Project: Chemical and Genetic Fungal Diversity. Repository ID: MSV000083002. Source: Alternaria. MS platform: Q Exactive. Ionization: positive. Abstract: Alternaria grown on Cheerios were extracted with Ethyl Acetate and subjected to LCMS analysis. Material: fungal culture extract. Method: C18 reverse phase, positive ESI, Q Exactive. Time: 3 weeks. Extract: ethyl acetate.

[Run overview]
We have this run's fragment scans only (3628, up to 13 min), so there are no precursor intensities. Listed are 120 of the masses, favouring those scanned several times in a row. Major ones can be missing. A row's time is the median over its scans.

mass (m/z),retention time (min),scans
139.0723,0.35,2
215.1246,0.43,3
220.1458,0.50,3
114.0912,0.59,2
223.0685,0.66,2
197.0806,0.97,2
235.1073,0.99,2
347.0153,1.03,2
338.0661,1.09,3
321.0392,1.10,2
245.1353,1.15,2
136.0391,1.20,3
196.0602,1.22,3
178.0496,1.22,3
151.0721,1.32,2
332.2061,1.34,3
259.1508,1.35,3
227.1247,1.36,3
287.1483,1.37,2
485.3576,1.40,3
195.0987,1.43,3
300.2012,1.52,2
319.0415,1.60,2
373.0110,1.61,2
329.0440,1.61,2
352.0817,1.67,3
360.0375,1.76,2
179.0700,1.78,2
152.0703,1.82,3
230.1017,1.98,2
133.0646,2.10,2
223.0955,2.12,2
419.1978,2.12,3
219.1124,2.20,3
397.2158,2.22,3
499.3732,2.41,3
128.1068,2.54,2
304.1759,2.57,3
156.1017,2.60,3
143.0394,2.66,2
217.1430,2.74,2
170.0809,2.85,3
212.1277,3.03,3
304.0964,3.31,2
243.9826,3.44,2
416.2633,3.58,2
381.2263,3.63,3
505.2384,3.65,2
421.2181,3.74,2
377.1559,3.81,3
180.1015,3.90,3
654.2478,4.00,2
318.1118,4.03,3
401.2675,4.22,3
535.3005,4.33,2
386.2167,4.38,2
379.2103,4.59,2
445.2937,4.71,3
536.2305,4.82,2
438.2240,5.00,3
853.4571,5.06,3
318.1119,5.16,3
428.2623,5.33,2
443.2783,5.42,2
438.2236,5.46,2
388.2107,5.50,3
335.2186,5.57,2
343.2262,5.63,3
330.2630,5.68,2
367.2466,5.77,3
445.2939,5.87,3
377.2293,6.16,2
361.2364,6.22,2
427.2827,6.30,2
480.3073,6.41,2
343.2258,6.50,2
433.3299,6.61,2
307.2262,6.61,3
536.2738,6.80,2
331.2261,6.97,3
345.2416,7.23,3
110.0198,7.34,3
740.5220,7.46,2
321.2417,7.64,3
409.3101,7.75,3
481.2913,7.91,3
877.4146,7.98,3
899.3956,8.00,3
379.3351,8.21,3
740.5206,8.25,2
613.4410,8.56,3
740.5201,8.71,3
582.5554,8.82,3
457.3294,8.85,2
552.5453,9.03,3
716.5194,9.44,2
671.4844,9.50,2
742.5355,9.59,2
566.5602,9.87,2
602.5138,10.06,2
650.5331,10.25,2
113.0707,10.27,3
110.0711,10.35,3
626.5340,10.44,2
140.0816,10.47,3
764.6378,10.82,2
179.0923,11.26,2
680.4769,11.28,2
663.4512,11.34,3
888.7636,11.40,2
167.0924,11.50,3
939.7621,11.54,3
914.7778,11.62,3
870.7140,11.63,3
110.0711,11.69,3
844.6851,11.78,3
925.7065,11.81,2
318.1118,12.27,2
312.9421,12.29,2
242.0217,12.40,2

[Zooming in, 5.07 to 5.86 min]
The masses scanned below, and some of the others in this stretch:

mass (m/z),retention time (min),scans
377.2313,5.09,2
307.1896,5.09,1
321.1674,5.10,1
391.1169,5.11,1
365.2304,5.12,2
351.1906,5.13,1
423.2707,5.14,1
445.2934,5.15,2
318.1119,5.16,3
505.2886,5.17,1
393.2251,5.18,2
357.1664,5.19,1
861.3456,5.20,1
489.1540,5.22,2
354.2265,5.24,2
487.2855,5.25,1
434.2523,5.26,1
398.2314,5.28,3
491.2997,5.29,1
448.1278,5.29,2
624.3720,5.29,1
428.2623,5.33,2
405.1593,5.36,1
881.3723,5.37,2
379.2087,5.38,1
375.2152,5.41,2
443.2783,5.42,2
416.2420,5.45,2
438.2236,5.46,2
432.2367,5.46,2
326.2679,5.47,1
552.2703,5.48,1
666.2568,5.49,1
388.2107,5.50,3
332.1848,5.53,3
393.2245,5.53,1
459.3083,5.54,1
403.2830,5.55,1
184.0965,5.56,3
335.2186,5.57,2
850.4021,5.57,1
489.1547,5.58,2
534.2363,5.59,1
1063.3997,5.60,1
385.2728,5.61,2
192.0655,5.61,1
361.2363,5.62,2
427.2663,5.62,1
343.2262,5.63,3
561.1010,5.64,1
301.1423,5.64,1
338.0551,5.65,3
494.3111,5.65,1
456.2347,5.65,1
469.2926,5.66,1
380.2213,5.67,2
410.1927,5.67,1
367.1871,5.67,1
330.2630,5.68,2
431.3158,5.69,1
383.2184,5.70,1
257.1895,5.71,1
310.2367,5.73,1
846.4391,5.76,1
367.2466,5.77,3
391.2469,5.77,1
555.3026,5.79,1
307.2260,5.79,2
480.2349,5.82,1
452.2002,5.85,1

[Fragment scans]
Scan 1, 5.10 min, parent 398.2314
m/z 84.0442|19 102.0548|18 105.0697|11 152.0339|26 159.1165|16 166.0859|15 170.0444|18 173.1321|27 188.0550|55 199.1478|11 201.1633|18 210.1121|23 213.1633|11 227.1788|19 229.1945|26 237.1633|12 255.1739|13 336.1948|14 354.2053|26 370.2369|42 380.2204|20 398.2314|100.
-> Ion C24H32NO4+, likely [M+H]+ of C24H31NO4; structure open.
Annotated peaks: 84.0442 C4H6NO+ | 102.0548 C4H8NO2+ | 105.0697 C8H9+ | 152.0339 C7H6NO3+ | 159.1165 C12H15+ | 166.0859 C9H12NO2+ | 170.0444 C7H8NO4+ | 173.1321 C13H17+ | 199.1478 C15H19+ (C9H13NO4 lost) | 201.1633 C15H21+ (C9H11NO4 lost) | 210.1121 C11H16NO3+ (C13H16O lost) | 213.1633 C16H21+ (C8H11NO4 lost) | 227.1788 C17H23+ (C7H9NO4 lost) | 229.1945 C17H25+ (C7H7NO4 lost) | 237.1633 C18H21+ (C6H11NO4 lost) | 255.1739 C18H23O+ (C6H9NO3 lost) | 336.1948 C22H26NO2+ (C2H6O2 lost) | 354.2053 C22H28NO3+ (C2H4O lost) | 370.2369 C23H32NO3+ (CO lost) | 380.2204 C24H30NO3+ (H2O lost) | 398.2314 C24H32NO4+ (precursor)
Ranked candidates for C24H31NO4 [M+H]+: Altercrasin E, CC=CC1C=C2C=CC3CC(C)CCC3C2(C)C(=O)C12C(=O)NC(C(C)O)C2=O, p=0.15 | CC=CC=CC1C=CC2CC(C)C=CC2C1(C)C(O)=C1C(=O)NC(C(C)O)C1=O (in silico), p=0.10 | not listed, p=0.75

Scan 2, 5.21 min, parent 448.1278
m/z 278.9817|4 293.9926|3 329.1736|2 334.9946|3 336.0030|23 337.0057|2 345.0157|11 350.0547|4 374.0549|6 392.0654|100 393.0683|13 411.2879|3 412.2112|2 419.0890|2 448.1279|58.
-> Likely metal adduct ion.

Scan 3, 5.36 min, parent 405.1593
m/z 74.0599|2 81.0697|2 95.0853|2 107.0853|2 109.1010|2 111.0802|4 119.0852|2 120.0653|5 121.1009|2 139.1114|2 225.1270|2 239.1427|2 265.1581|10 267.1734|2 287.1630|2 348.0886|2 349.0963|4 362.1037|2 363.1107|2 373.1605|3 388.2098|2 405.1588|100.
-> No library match. No formula scored well. Mass differences fit C4H8 to 349.0963. Fragments with one fitting formula: 139.1114 C9H15O+, 120.0653 C4H10NO3+, 119.0852 C9H11+, 111.0802 C7H11O+, 109.1010 C8H13+, 107.0853 C8H11+, 95.0853 C7H11+, 81.0697 C6H9+, 74.0599 C3H8NO+.

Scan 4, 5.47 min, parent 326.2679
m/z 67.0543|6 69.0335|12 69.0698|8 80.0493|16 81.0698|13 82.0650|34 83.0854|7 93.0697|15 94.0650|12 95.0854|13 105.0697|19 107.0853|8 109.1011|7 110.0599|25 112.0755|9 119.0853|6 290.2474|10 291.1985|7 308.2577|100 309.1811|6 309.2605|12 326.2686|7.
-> The ion is C19H36NO3+.
Annotated peaks: 67.0543 C5H7+ | 69.0335 C4H5O+ | 69.0698 C5H9+ | 80.0493 C5H6N+ | 81.0698 C6H9+ | 82.0650 C5H8N+ | 83.0854 C6H11+ | 93.0697 C7H9+ | 94.0650 C6H8N+ | 95.0854 C7H11+ | 105.0697 C8H9+ | 107.0853 C8H11+ | 109.1011 C8H13+ | 110.0599 C6H8NO+ | 112.0755 C6H10NO+ | 119.0853 C9H11+ | 290.2474 C19H32NO+ (2 H2O lost) | 308.2577 C19H34NO2+ (H2O lost) | 326.2686 C19H36NO3+ (precursor)

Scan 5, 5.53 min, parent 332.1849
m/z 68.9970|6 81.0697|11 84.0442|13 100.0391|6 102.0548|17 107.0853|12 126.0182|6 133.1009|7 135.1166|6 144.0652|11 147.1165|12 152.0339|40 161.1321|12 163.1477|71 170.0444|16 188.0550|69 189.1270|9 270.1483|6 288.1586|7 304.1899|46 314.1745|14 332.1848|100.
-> The ion is C19H26NO4+.
Annotated peaks: 68.9970 C3HO2+ | 81.0697 C6H9+ | 84.0442 C4H6NO+ | 100.0391 C4H6NO2+ | 102.0548 C4H8NO2+ | 107.0853 C8H11+ | 126.0182 C5H4NO3+ | 133.1009 C10H13+ (C9H13NO4 lost) | 135.1166 C10H15+ (C9H11NO4 lost) | 144.0652 C6H10NO3+ (C13H16O lost) | 147.1165 C11H15+ (C8H11NO4 lost) | 152.0339 C7H6NO3+ (C12H20O lost) | 161.1321 C12H17+ (C7H9NO4 lost) | 163.1477 C12H19+ (C7H7NO4 lost) | 170.0444 C7H8NO4+ (C12H18 lost) | 189.1270 C13H17O+ (C6H9NO3 lost) | 270.1483 C17H20NO2+ (C2H6O2 lost) | 288.1586 C17H22NO3+ (C2H4O lost) | 304.1899 C18H26NO3+ (CO lost) | 314.1745 C19H24NO3+ (H2O lost) | 332.1848 C19H26NO4+ (precursor)

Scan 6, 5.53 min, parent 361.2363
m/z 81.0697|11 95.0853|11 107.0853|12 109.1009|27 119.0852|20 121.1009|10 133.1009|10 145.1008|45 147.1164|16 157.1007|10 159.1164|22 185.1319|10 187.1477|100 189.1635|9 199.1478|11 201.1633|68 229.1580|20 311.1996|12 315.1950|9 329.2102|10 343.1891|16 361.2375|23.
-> The ion is C22H33O4+. Class: Prenol lipids.
Annotated peaks: 81.0697 C6H9+ | 95.0853 C7H11+ | 107.0853 C8H11+ | 109.1009 C8H13+ | 119.0852 C9H11+ | 133.1009 C10H13+ | 145.1008 C11H13+ | 147.1164 C11H15+ | 157.1007 C12H13+ | 159.1164 C12H15+ | 185.1319 C14H17+ (C8H16O4 lost) | 187.1477 C14H19+ (C8H14O4 lost) | 189.1635 C14H21+ (C8H12O4 lost) | 199.1478 C15H19+ (C7H14O4 lost) | 201.1633 C15H21+ (C7H12O4 lost) | 229.1580 C16H21O+ (C6H12O3 lost) | 311.1996 C21H27O2+ | 315.1950 C20H27O3+ (C2H6O lost) | 329.2102 C21H29O3+ (CH4O lost) | 361.2375 C22H33O4+ (precursor)

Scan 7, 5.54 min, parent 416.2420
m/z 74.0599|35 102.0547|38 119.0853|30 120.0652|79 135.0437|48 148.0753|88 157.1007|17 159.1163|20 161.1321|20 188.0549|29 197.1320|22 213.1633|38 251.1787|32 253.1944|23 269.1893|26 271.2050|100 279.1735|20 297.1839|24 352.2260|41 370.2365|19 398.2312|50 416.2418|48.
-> Ion C24H34NO5+, likely [M+H]+ of C24H33NO5; structure open.
Annotated peaks: 74.0599 C3H8NO+ | 102.0547 C4H8NO2+ | 119.0853 C9H11+ | 120.0652 C4H10NO3+ | 135.0437 C8H7O2+ | 148.0753 C9H10NO+ | 157.1007 C12H13+ | 159.1163 C12H15+ | 161.1321 C12H17+ | 188.0549 C7H10NO5+ | 197.1320 C15H17+ | 213.1633 C16H21+ | 251.1787 C19H23+ (C5H11NO5 lost) | 253.1944 C19H25+ (C5H9NO5 lost) | 269.1893 C19H25O+ (C5H9NO4 lost) | 271.2050 C19H27O+ (C5H7NO4 lost) | 279.1735 C20H23O+ (C4H11NO4 lost) | 297.1839 C20H25O2+ (C4H9NO3 lost) | 352.2260 C23H30NO2+ (CH2O2 + H2O lost) | 370.2365 C23H32NO3+ (CH2O2 lost) | 398.2312 C24H32NO4+ (H2O lost) | 416.2418 C24H34NO5+ (precursor)

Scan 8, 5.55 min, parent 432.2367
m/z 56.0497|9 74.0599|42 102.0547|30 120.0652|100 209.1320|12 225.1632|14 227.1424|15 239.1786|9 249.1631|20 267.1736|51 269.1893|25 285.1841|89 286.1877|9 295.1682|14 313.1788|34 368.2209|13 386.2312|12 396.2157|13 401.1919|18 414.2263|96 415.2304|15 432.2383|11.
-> Ion C24H34NO6+, likely [M+H]+ of C24H33NO6; structure open.
Annotated peaks: 56.0497 C3H6N+ | 74.0599 C3H8NO+ | 102.0547 C4H8NO2+ | 120.0652 C4H10NO3+ | 209.1320 C16H17+ | 225.1632 C17H21+ | 227.1424 C16H19O+ | 239.1786 C18H23+ (C6H11NO6 lost) | 249.1631 C19H21+ (C5H13NO6 lost) | 267.1736 C19H23O+ (C5H11NO5 lost) | 269.1893 C19H25O+ (C5H9NO5 lost) | 285.1841 C19H25O2+ (C5H9NO4 lost) | 295.1682 C20H23O2+ (C4H11NO4 lost) | 313.1788 C20H25O3+ (C4H9NO3 lost) | 368.2209 C23H30NO3+ (CH2O2 + H2O lost) | 386.2312 C23H32NO4+ (CH2O2 lost) | 396.2157 C24H30NO4+ (2 H2O lost) | 414.2263 C24H32NO5+ (H2O lost) | 432.2383 C24H34NO6+ (precursor)

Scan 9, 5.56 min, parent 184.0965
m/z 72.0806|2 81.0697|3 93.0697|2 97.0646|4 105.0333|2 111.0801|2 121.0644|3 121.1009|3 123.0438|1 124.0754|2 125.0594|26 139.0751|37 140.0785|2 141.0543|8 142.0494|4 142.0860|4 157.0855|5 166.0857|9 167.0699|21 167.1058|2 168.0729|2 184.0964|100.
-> Ion C9H14NO3+, likely [M+H]+ of C9H13NO3; structure open.
Annotated peaks: 72.0806 C4H10N+ (C5H4O3 lost) | 81.0697 C6H9+ (C3H5NO3 lost) | 93.0697 C7H9+ (C2H5NO3 lost) | 97.0646 C6H9O+ (C3H5NO2 lost) | 105.0333 C7H5O+ | 111.0801 C7H11O+ (C2H3NO2 lost) | 121.0644 C8H9O+ (CH5NO2 lost) | 124.0754 C7H10NO+ (C2H4O2 lost) | 125.0594 C7H9O2+ (C2H5NO lost) | 139.0751 C8H11O2+ (CH3NO lost) | 141.0543 C7H9O3+ (C2H5N lost) | 142.0494 C6H8NO3+ (C3H6 lost) | 142.0860 C7H12NO2+ (C2H2O lost) | 157.0855 C8H13O3+ (HCN lost) | 166.0857 C9H12NO2+ (H2O lost) | 167.0699 C9H11O3+ (NH3 lost) | 184.0964 C9H14NO3+ (precursor)
Ranked candidates for C9H13NO3 [M+H]+: 3-Aipta, CC(=O)C1=C(O)C(C(C)C)NC1=O, p=0.15 | not listed, p=0.85

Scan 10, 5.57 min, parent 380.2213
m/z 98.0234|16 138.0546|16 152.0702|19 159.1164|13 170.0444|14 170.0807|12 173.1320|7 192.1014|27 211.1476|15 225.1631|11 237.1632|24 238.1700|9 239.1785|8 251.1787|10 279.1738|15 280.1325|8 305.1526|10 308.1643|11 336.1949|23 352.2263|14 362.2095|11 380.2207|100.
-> The ion is C24H30NO3+.
Annotated peaks: 98.0234 C4H4NO2+ | 138.0546 C7H8NO2+ | 152.0702 C8H10NO2+ | 159.1164 C12H15+ | 170.0807 C8H12NO3+ | 173.1320 C13H17+ | 192.1014 C11H14NO2+ (C13H16O lost) | 211.1476 C16H19+ (C8H11NO3 lost) | 225.1631 C17H21+ (C7H9NO3 lost) | 237.1632 C18H21+ (C6H9NO3 lost) | 239.1785 C18H23+ (C6H7NO3 lost) | 251.1787 C19H23+ (C5H7NO3 lost) | 279.1738 C20H23O+ (C4H7NO2 lost) | 280.1325 C18H18NO2+ (C6H12O lost) | 305.1526 C21H21O2+ (C3H9NO lost) | 308.1643 C20H22NO2+ (C4H8O lost) | 336.1949 C22H26NO2+ (C2H4O lost) | 352.2263 C23H30NO2+ (CO lost) | 380.2207 C24H30NO3+ (precursor)

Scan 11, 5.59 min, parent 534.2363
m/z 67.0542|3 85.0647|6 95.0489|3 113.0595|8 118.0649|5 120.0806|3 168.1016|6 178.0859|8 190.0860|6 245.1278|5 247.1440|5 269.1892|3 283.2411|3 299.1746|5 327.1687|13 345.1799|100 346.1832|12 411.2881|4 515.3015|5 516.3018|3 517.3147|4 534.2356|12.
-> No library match. No formula scored well. Fragments with one fitting formula: 168.1016 C9H14NO2+, 113.0595 C6H9O2+, 85.0647 C5H9O+.

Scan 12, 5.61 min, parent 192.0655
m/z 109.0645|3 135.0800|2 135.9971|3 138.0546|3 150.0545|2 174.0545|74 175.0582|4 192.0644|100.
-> The ion is C10H10NO3+.
Annotated peaks: 109.0645 C7H9O+ (C3HNO2 lost) | 138.0546 C7H8NO2+ (C3H2O lost) | 174.0545 C10H8NO2+ (H2O lost) | 192.0644 C10H10NO3+ (precursor)

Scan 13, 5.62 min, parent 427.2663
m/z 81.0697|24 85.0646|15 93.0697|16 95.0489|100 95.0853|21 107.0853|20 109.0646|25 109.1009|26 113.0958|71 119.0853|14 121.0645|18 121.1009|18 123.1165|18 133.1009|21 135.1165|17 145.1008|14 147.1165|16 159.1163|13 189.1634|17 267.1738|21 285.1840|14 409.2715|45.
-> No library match. No formula scored well. Fragments with one fitting formula: 159.1163 C12H15+, 147.1165 C11H15+, 145.1008 C11H13+, 135.1165 C10H15+, 133.1009 C10H13+, 123.1165 C9H15+, 121.0645 C8H9O+, 119.0853 C9H11+, 113.0958 C7H13O+, 109.1009 C8H13+, 109.0646 C7H9O+, 107.0853 C8H11+, 95.0853 C7H11+, 95.0489 C6H7O+, 93.0697 C7H9+, 85.0646 C5H9O+, 81.0697 C6H9+.

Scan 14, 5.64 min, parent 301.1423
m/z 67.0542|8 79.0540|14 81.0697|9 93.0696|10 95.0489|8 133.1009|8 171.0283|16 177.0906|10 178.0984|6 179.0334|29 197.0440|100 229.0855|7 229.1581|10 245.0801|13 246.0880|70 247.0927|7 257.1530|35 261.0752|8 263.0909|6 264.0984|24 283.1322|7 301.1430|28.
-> Ion formula probably C18H21O4+.
Annotated peaks: 67.0542 C5H7+ | 79.0540 C6H7+ | 81.0697 C6H9+ | 93.0696 C7H9+ | 95.0489 C6H7O+ | 133.1009 C10H13+ (C8H8O4 lost) | 177.0906 C11H13O2+ (C7H8O2 lost) | 179.0334 C9H7O4+ (C9H14 lost) | 229.0855 C14H13O3+ (C4H8O lost) | 229.1581 C16H21O+ (C2O3 lost) | 245.0801 C14H13O4+ (C4H8 lost) | 246.0880 C14H14O4+• | 257.1530 C17H21O2+ (CO2 lost) | 283.1322 C18H19O3+ (H2O lost) | 301.1430 C18H21O4+ (precursor)

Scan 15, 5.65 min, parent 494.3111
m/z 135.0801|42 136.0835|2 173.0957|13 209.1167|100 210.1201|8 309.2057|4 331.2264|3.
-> [M+NH4]+ of C27H40O7, probably CCCCOCCOCC(O)COc1ccc(C(C)(C)c2ccc(OCC(O)CO)cc2)cc1. Class: Benzene and substituted derivatives.
Annotated peaks: 135.0801 C9H11O+ | 173.0957 C12H13O+ | 209.1167 C12H17O3+ (piece *C(C)(C)c1ccc(OCC(O)CO)cc1)
Ranked candidates for C27H40O7 [M+NH4]+: CCCCOCCOCC(O)COc1ccc(C(C)(C)c2ccc(OCC(O)CO)cc2)cc1, p=0.78 | not listed, p=0.22

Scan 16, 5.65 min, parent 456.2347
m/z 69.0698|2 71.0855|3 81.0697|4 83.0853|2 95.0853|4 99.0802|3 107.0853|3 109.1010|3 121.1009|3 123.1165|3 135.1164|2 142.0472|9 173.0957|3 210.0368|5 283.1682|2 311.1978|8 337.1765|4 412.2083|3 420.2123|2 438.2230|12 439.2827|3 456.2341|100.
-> Ion C24H35NNaO6+, likely [M+Na]+ of C24H35NO6; structure open.
Annotated peaks: 69.0698 C5H9+ | 71.0855 C5H11+ | 81.0697 C6H9+ | 83.0853 C6H11+ | 95.0853 C7H11+ | 99.0802 C6H11O+ | 107.0853 C8H11+ | 109.1010 C8H13+ | 123.1165 C9H15+ | 135.1164 C10H15+ | 142.0472 C4H9NNaO3+ | 173.0957 C12H13O+ | 210.0368 C7H9NNaO5+ | 283.1682 C19H23O2+ (C5H12NNaO4 lost) | 311.1978 C19H28NaO2+ (C5H7NO4 lost) | 337.1765 C20H26NaO3+ (C4H9NO3 lost) | 412.2083 C22H31NNaO5+ (C2H4O lost) | 438.2230 C24H33NNaO5+ (H2O lost) | 456.2341 C24H35NNaO6+ (precursor)

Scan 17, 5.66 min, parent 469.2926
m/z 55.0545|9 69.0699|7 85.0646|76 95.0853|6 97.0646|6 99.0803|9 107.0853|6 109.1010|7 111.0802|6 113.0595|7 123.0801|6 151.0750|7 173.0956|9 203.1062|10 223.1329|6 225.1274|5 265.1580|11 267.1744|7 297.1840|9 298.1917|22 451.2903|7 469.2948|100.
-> Ion formula probably C29H41O5+. Another ion of the same compound would help confirm this.
Annotated peaks: 55.0545 C4H7+ | 69.0699 C5H9+ | 85.0646 C5H9O+ | 95.0853 C7H11+ | 97.0646 C6H9O+ | 99.0803 C6H11O+ | 107.0853 C8H11+ | 109.1010 C8H13+ | 111.0802 C7H11O+ | 113.0595 C6H9O2+ | 123.0801 C8H11O+ | 151.0750 C9H11O2+ | 173.0956 C12H13O+ | 203.1062 C13H15O2+ | 223.1329 C13H19O3+ | 225.1274 C16H17O+ | 265.1580 C19H21O+ | 267.1744 C19H23O+ | 297.1840 C20H25O2+ (C9H16O3 lost) | 298.1917 C20H26O2+• | 469.2948 C29H41O5+ (precursor)

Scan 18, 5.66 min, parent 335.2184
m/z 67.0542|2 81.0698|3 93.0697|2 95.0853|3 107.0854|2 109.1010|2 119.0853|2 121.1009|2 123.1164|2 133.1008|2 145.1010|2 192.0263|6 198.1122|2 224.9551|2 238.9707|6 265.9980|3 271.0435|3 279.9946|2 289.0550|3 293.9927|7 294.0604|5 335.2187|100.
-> Ion C18H32NaO4+, likely [M+Na]+ of C18H32O4; structure open.

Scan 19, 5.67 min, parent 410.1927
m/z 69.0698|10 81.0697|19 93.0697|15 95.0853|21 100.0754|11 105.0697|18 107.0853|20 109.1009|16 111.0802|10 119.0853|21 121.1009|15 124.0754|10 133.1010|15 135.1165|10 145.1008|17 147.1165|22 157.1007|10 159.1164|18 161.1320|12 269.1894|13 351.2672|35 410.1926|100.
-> Ion C22H29NNaO5+, likely [M+Na]+ of C22H29NO5; structure open. Another ion of the same compound would help confirm this.
Annotated peaks: 69.0698 C5H9+ | 81.0697 C6H9+ | 93.0697 C7H9+ | 95.0853 C7H11+ | 100.0754 C5H10NO+ | 105.0697 C8H9+ | 107.0853 C8H11+ | 109.1009 C8H13+ | 111.0802 C7H11O+ | 119.0853 C9H11+ | 124.0754 C7H10NO+ | 133.1010 C10H13+ | 135.1165 C10H15+ | 145.1008 C11H13+ | 147.1165 C11H15+ | 157.1007 C12H13+ | 159.1164 C12H15+ | 161.1320 C12H17+ | 269.1894 C19H25O+ (C3H4NNaO4 lost) | 410.1926 C22H29NNaO5+ (precursor)

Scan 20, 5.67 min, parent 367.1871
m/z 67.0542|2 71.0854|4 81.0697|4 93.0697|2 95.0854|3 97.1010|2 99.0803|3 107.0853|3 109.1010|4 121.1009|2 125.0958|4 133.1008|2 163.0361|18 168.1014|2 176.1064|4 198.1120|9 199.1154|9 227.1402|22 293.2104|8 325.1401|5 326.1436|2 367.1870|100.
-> Ion formula probably C21H28NaO4+.
Annotated peaks: 67.0542 C5H7+ | 71.0854 C5H11+ | 81.0697 C6H9+ | 93.0697 C7H9+ | 95.0854 C7H11+ | 97.1010 C7H13+ | 99.0803 C6H11O+ | 107.0853 C8H11+ | 109.1010 C8H13+ | 125.0958 C8H13O+ | 133.1008 C10H13+ | 163.0361 C7H8NaO3+ | 227.1402 C14H20NaO+ (C7H8O3 lost) | 325.1401 C18H22NaO4+ (C3H6 lost) | 367.1870 C21H28NaO4+ (precursor)

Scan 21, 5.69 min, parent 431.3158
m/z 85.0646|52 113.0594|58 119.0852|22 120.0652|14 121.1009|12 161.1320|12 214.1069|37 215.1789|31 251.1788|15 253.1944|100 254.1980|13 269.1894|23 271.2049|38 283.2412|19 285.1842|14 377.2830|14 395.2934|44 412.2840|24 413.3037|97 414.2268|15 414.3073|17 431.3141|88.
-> Ion C27H43O4+, likely [M+H]+ of C27H42O4; structure open. Class: Steroids and steroid derivatives.
Annotated peaks: 85.0646 C5H9O+ | 113.0594 C6H9O2+ | 119.0852 C9H11+ | 161.1320 C12H17+ | 215.1789 C16H23+ | 253.1944 C19H25+ (C8H18O4 lost) | 269.1894 C19H25O+ (C8H18O3 lost) | 271.2049 C19H27O+ (C8H16O3 lost) | 283.2412 C21H31+ (C6H12O4 lost) | 285.1842 C19H25O2+ (C8H18O2 lost) | 377.2830 C27H37O+ (3 H2O lost) | 395.2934 C27H39O2+ (2 H2O lost) | 413.3037 C27H41O3+ (H2O lost) | 431.3141 C27H43O4+ (precursor)

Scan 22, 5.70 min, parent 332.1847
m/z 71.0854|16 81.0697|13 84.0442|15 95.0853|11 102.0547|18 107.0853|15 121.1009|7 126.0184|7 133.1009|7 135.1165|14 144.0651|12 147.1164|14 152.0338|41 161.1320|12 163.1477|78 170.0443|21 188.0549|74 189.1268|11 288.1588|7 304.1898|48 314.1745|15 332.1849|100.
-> The ion is C19H26NO4+.
Annotated peaks: 71.0854 C5H11+ | 81.0697 C6H9+ | 84.0442 C4H6NO+ | 95.0853 C7H11+ | 102.0547 C4H8NO2+ | 107.0853 C8H11+ | 126.0184 C5H4NO3+ | 133.1009 C10H13+ (C9H13NO4 lost) | 135.1165 C10H15+ (C9H11NO4 lost) | 144.0651 C6H10NO3+ (C13H16O lost) | 147.1164 C11H15+ (C8H11NO4 lost) | 152.0338 C7H6NO3+ (C12H20O lost) | 161.1320 C12H17+ (C7H9NO4 lost) | 163.1477 C12H19+ (C7H7NO4 lost) | 170.0443 C7H8NO4+ (C12H18 lost) | 189.1268 C13H17O+ (C6H9NO3 lost) | 288.1588 C17H22NO3+ (C2H4O lost) | 304.1898 C18H26NO3+ (CO lost) | 314.1745 C19H24NO3+ (H2O lost) | 332.1849 C19H26NO4+ (precursor)

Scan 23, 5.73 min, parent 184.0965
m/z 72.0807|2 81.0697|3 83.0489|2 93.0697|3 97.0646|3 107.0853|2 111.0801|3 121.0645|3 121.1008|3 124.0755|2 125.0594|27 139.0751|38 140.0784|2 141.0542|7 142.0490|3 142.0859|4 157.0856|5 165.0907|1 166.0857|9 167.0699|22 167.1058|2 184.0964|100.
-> Ion C9H14NO3+, likely [M+H]+ of C9H13NO3; structure open.
Annotated peaks: 72.0807 C4H10N+ (C5H4O3 lost) | 81.0697 C6H9+ (C3H5NO3 lost) | 83.0489 C5H7O+ (C4H7NO2 lost) | 93.0697 C7H9+ (C2H5NO3 lost) | 97.0646 C6H9O+ (C3H5NO2 lost) | 107.0853 C8H11+ (CH3NO3 lost) | 111.0801 C7H11O+ (C2H3NO2 lost) | 121.0645 C8H9O+ (CH5NO2 lost) | 124.0755 C7H10NO+ (C2H4O2 lost) | 125.0594 C7H9O2+ (C2H5NO lost) | 139.0751 C8H11O2+ (CH3NO lost) | 141.0542 C7H9O3+ (C2H5N lost) | 142.0490 C6H8NO3+ (C3H6 lost) | 142.0859 C7H12NO2+ (C2H2O lost) | 157.0856 C8H13O3+ (HCN lost) | 166.0857 C9H12NO2+ (H2O lost) | 167.0699 C9H11O3+ (NH3 lost) | 184.0964 C9H14NO3+ (precursor)
Ranked candidates for C9H13NO3 [M+H]+: 3-Aipta, CC(=O)C1=C(O)C(C(C)C)NC1=O, p=0.15 | not listed, p=0.85

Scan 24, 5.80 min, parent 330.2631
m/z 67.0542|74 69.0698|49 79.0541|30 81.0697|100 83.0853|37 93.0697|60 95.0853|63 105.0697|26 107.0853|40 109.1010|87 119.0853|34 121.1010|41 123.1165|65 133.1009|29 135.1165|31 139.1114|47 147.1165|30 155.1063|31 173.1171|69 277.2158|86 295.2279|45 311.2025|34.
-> Ion C18H36NO4+, likely [M+NH4]+ of C18H32O4; structure open.
Annotated peaks: 67.0542 C5H7+ | 69.0698 C5H9+ | 79.0541 C6H7+ | 81.0697 C6H9+ | 83.0853 C6H11+ | 93.0697 C7H9+ | 95.0853 C7H11+ | 105.0697 C8H9+ | 107.0853 C8H11+ | 109.1010 C8H13+ | 119.0853 C9H11+ | 123.1165 C9H15+ | 133.1009 C10H13+ | 135.1165 C10H15+ | 139.1114 C9H15O+ (C9H21NO3 lost) | 147.1165 C11H15+ | 155.1063 C9H15O2+ (C9H21NO2 lost) | 173.1171 C9H17O3+ (C9H19NO lost) | 277.2158 C18H29O2+ (2 H2O + NH3 lost)

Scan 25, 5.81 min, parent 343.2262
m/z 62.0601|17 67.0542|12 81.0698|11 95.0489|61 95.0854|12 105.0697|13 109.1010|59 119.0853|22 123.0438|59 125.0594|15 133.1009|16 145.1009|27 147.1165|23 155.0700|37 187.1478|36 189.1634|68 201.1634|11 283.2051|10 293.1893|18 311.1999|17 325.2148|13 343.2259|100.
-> The ion is C22H31O3+.
Annotated peaks: 67.0542 C5H7+ | 81.0698 C6H9+ | 95.0489 C6H7O+ | 95.0854 C7H11+ | 105.0697 C8H9+ | 109.1010 C8H13+ | 119.0853 C9H11+ | 123.0438 C7H7O2+ | 125.0594 C7H9O2+ | 133.1009 C10H13+ | 145.1009 C11H13+ (C11H18O3 lost) | 147.1165 C11H15+ (C11H16O3 lost) | 155.0700 C8H11O3+ (C14H20 lost) | 187.1478 C14H19+ (C8H12O3 lost) | 189.1634 C14H21+ (C8H10O3 lost) | 201.1634 C15H21+ (C7H10O3 lost) | 283.2051 C20H27O+ (C2H4O2 lost) | 293.1893 C21H25O+ | 311.1999 C21H27O2+ (CH4O lost) | 325.2148 C22H29O2+ (H2O lost) | 343.2259 C22H31O3+ (precursor)

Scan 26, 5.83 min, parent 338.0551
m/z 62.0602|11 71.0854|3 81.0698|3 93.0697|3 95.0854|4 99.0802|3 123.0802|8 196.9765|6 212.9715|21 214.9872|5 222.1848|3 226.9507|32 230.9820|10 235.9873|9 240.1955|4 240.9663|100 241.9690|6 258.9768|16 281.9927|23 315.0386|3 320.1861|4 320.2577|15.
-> Likely inorganic or metal-containing ion.

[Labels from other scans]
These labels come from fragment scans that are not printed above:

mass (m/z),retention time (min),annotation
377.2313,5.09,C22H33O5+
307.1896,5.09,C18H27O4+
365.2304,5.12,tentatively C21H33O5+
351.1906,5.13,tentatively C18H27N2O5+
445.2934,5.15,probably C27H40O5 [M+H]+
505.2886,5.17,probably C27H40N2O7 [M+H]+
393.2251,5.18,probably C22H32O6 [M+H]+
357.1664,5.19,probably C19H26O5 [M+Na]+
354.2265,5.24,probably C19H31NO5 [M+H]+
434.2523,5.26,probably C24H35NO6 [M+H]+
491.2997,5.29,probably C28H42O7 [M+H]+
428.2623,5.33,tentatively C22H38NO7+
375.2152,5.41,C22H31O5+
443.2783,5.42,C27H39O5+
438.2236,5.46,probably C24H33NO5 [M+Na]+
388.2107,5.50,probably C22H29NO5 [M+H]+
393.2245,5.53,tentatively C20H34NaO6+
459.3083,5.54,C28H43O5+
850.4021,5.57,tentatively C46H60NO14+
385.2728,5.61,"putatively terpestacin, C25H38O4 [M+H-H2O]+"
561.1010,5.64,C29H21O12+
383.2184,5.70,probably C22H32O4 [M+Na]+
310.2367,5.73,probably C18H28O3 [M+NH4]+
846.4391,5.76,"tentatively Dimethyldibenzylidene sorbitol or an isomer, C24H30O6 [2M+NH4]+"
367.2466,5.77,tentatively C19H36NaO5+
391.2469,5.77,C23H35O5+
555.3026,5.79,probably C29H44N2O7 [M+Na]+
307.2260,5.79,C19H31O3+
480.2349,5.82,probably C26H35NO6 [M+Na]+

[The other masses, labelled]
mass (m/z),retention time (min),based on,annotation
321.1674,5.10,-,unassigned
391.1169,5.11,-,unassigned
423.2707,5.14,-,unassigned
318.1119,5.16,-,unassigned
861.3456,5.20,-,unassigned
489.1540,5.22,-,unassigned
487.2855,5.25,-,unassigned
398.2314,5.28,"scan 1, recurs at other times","probably C24H31NO4 [M+H]+ (perhaps background, or a peak's tail)"
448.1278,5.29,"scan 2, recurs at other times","probably a metal adduct ion (perhaps background, or a peak's tail)"
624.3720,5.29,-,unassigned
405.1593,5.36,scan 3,unassigned
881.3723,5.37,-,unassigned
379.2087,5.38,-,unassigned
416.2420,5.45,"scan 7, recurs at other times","probably C24H33NO5 [M+H]+ (perhaps background, or a peak's tail)"
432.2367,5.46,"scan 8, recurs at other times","probably C24H33NO6 [M+H]+ (perhaps background, or a peak's tail)"
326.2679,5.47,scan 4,C19H36NO3+
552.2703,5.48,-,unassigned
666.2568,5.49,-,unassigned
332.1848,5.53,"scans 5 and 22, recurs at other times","C19H26NO4+ (perhaps background, or a peak's tail)"
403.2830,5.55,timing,probably [M+H]+ of the molecule that gives 385.2728 (putatively terpestacin)
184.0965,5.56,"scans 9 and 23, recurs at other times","probably C9H13NO3 [M+H]+ (perhaps background, or a peak's tail)"
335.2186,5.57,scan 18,probably C18H32O4 [M+Na]+
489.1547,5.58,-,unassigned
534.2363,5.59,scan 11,unassigned
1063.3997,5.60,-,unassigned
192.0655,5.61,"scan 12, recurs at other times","C10H10NO3+ (perhaps background, or a peak's tail)"
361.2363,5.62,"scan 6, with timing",probably [M+H]+ of the molecule that gives 383.2184 (C22H32O4)
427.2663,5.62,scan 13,unassigned
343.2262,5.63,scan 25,C22H31O3+
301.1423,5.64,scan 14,tentatively C18H21O4+
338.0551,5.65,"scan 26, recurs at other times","probably an inorganic or metal-containing ion (perhaps background, or a peak's tail)"
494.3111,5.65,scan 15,"likely CCCCOCCOCC(O)COc1ccc(C(C)(C)c2ccc(OCC(O)CO)cc2)cc1, C27H40O7 [M+NH4]+, usually a lab contaminant"
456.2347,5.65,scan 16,probably C24H35NO6 [M+Na]+
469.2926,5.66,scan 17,tentatively C29H41O5+
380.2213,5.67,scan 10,C24H30NO3+
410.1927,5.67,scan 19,probably C22H29NO5 [M+Na]+
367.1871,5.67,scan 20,tentatively C21H28NaO4+
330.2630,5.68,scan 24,probably C18H32O4 [M+NH4]+
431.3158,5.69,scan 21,probably C27H42O4 [M+H]+
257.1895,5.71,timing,probably [M+H-2H2O]+ of the molecule that gives 310.2367 (C18H28O3)
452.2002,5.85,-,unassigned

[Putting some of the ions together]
- At 5.61 min, 2 masses probably come from one molecule, putatively terpestacin (C25H38O4): 385.2728 [M+H-H2O]+ and 403.2830 [M+H]+.
- At 5.70 min, 2 masses probably come from one molecule, C22H32O4: 383.2184 [M+Na]+ and 361.2363 [M+H]+.
- At 5.73 min, 2 masses probably come from one molecule, C18H28O3: 310.2367 [M+NH4]+ and 257.1895 [M+H-2H2O]+.